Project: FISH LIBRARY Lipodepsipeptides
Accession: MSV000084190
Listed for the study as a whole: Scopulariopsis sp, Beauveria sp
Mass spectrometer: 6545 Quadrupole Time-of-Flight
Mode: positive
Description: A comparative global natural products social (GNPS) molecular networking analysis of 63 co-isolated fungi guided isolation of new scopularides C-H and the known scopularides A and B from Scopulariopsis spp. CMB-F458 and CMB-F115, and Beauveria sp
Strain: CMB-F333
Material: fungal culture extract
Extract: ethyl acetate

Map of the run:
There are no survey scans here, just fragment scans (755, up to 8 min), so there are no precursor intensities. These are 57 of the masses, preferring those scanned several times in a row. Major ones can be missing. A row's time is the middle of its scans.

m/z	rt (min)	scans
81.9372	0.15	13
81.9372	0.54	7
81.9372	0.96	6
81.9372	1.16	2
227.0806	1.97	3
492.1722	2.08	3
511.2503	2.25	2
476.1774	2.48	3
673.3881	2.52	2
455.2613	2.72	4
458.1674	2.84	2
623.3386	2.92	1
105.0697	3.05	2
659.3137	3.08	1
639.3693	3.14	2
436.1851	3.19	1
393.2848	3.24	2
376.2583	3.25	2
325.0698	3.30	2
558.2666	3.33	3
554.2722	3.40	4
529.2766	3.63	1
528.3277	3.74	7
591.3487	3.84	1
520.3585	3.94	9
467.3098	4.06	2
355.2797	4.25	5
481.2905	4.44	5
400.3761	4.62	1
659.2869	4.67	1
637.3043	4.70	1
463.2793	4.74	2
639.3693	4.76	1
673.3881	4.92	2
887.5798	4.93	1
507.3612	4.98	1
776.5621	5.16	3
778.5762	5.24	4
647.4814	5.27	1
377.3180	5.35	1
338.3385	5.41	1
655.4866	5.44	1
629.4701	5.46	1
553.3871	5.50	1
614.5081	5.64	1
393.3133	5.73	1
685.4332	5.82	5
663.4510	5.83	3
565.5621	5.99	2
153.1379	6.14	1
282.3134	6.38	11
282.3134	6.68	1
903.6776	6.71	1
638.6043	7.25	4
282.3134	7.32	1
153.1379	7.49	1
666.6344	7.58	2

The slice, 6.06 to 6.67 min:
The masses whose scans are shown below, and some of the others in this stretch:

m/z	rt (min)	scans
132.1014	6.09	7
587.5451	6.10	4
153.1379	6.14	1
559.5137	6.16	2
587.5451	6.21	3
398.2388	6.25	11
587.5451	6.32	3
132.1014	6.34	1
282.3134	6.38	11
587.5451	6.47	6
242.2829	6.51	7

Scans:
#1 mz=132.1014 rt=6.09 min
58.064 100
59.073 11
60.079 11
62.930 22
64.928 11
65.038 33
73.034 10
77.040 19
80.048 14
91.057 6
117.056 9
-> C6H14NO2+; most likely C6H13NO2 as [M+H]+. No structure assigned.
Assigned peaks:
  80.048 C5H6N+
  65.038 C5H5+
  60.079 C3H10N+
  58.064 C3H8N+

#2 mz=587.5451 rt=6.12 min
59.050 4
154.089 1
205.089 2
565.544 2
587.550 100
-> [M+Na]+ of C36H72N2O2; a weak lead is N-[2-(hexadecanoylamino)ethyl]octadecanamide, CCCCCCCCCCCCCCCCCC(=O)NCCNC(=O)CCCCCCCCCCCCCCC or something close to it. This ion alone may not settle the call.
Assigned peaks:
  587.550 precursor
  59.050 C3H7O+

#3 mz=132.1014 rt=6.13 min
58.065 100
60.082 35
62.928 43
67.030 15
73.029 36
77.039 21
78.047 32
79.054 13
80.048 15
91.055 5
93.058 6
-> The ion is C6H14NO2+.
Possible structures (probability):
  0.13 (2-hydroxy-3-oxopropyl)-trimethylazanium, C[N+](C)(C)CC(O)C=O as [M]+
  0.12 Beta-alanine betaine, C[N+](C)(C)CCC(=O)[O-] as [M]+
  0.75 not listed
Assigned peaks:
  80.048 C5H6N+
  79.054 C6H7+
  73.029 C3H5O2+
  60.082 C3H10N+
  58.065 C3H8N+

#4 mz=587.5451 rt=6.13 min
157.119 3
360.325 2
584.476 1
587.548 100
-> The ion is C36H72N2NaO2+. This ion alone may not settle the call.

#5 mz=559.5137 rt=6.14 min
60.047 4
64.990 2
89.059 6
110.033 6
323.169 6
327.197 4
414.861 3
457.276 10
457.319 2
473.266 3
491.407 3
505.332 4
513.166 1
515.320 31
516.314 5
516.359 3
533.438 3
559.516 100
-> By mass alone: 110.033 C4H4N3O+, 89.059 C4H9O2+.

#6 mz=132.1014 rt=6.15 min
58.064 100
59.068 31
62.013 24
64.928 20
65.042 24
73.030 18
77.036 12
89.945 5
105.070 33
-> C6H14NO2+; most likely C6H13NO2 as [M+H]+. No structure assigned. Much of the strong signal is not assigned to this ion.

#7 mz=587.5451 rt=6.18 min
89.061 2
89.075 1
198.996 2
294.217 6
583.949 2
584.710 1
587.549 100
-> [M+Na]+ of C36H72N2O2; a weak lead is N-[2-(hexadecanoylamino)ethyl]octadecanamide, CCCCCCCCCCCCCCCCCC(=O)NCCNC(=O)CCCCCCCCCCCCCCC or something close to it. This ion alone may not settle the call.

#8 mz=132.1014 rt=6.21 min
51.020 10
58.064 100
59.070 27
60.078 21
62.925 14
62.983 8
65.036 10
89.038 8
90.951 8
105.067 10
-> The ion is C6H14NO2+. This scan alone may not settle the call.
Possible structures (probability):
  0.23 Beta-alanine betaine, C[N+](C)(C)CCC(=O)[O-] as [M]+
  0.06 Alanine betaine, CC(C(=O)[O-])[N+](C)(C)C as [M+H]+
  0.05 (3-hydroxy-2-oxopropyl)-trimethylazanium, C[N+](C)(C)CC(=O)CO as [M]+
  0.04 (2-methoxy-2-oxoethyl)-trimethylazanium, COC(=O)C[N+](C)(C)C as [M]+
  0.62 not listed
Assigned peaks:
  65.036 C5H5+
  58.064 C3H8N+

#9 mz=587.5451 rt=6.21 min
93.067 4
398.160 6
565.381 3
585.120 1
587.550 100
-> The ion is C36H72N2NaO2+. This ion alone may not settle the call.

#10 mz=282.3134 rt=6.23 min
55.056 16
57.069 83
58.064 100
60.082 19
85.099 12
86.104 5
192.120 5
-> The ion is C19H40N+.
Assigned peaks:
  60.082 C3H10N+
  58.064 C3H8N+
  57.069 C4H9+
  55.056 C4H7+

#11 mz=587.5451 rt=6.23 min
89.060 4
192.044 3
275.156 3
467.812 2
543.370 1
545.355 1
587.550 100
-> Tentative composition C36H72N2NaO2+. This ion alone may not settle the call.

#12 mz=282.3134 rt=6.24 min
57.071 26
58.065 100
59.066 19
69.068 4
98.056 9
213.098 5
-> The ion is C19H40N+.
Assigned peaks:
  58.065 C3H8N+
  57.071 C4H9+

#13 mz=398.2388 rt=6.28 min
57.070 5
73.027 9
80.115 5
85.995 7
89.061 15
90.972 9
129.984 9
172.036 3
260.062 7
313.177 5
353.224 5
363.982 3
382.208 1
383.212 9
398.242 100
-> By mass alone: 89.061 C4H9O2+, 73.027 C3H5O2+, 57.070 C4H9+.

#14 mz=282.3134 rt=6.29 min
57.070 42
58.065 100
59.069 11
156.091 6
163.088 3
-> The ion is C19H40N+. Likely class: Organonitrogen compounds.
Assigned peaks:
  58.065 C3H8N+
  57.070 C4H9+

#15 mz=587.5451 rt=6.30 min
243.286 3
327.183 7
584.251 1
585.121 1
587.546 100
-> The ion is C36H72N2NaO2+. This ion alone may not settle the call.

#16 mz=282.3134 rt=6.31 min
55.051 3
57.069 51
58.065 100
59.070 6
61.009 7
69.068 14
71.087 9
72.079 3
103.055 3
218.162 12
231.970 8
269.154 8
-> The ion is C19H40N+.
Assigned peaks:
  69.068 C5H9+
  58.065 C3H8N+
  57.069 C4H9+

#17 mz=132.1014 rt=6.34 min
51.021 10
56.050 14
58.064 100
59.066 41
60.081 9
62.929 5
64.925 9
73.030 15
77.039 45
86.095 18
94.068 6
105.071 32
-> C6H14NO2+; most likely C6H13NO2 as [M+H]+. No structure assigned. Much of the strong signal is not assigned to this ion.

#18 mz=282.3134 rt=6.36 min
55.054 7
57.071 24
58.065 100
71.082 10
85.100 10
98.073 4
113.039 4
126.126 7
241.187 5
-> The ion is C19H40N+. Likely class: Organonitrogen compounds.
Assigned peaks:
  126.126 C8H16N+
  85.100 C6H13+
  58.065 C3H8N+
  57.071 C4H9+
  55.054 C4H7+

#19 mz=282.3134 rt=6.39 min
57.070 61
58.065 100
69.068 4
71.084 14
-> The ion is C19H40N+. Likely class: Organonitrogen compounds.
Assigned peaks:
  71.084 C5H11+
  58.065 C3H8N+
  57.070 C4H9+

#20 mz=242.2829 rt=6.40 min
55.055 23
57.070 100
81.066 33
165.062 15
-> The ion is C16H36N+. Likely class: Organonitrogen compounds.
Assigned peaks:
  57.070 C4H9+
  55.055 C4H7+

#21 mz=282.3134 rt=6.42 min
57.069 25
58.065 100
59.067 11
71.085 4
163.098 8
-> The ion is C19H40N+. Likely class: Organonitrogen compounds.
Assigned peaks:
  58.065 C3H8N+
  57.069 C4H9+

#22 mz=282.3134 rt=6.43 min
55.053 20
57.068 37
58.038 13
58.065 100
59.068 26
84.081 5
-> The ion is C19H40N+. Likely class: Organonitrogen compounds.
Assigned peaks:
  84.081 C5H10N+
  58.065 C3H8N+
  57.068 C4H9+
  55.053 C4H7+

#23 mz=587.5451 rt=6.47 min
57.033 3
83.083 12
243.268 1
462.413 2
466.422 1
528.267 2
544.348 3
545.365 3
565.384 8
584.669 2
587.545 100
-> By mass alone: 83.083 C6H11+, 57.033 C3H5O+.

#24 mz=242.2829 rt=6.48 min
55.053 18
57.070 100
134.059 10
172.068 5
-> The ion is C16H36N+. Likely class: Organonitrogen compounds.
Assigned peaks:
  57.070 C4H9+
  55.053 C4H7+

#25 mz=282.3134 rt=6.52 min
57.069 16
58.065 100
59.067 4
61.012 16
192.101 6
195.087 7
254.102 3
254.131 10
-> The ion is C19H40N+. This scan alone may not settle the call.
Assigned peaks:
  58.065 C3H8N+
  57.069 C4H9+

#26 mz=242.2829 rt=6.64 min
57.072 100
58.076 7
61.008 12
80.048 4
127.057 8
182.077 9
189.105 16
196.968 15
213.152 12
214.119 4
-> Tentative composition C16H36N+. Much of the strong signal is not assigned to this ion.

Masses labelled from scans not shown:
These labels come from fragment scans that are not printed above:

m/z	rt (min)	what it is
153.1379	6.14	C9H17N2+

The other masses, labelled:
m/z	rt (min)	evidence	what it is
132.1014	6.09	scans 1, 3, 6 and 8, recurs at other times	probably C6H13NO2 [M+H]+ (perhaps background, or a peak's tail)
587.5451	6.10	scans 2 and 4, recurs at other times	tentatively N-[2-(hexadecanoylamino)ethyl]octadecanamide or an isomer, C36H72N2O2 [M+Na]+, usually a lab contaminant (perhaps background, or a peak's tail)
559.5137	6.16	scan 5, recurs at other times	unknown (perhaps background, or a peak's tail)
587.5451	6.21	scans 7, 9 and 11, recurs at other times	tentatively N-[2-(hexadecanoylamino)ethyl]octadecanamide or an isomer, C36H72N2O2 [M+Na]+, usually a lab contaminant (perhaps background, or a peak's tail)
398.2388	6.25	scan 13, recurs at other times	unknown (perhaps background, or a peak's tail)
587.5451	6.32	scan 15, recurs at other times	probably C36H72N2NaO2+ (perhaps background, or a peak's tail)
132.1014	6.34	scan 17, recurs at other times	probably C6H13NO2 [M+H]+ (the spectrum may be mixed) (perhaps background, or a peak's tail)
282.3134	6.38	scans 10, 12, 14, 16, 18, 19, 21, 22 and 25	C19H40N+
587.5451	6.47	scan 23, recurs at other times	unknown (perhaps background, or a peak's tail)
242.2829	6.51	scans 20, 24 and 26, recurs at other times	C16H36N+ (perhaps background, or a peak's tail)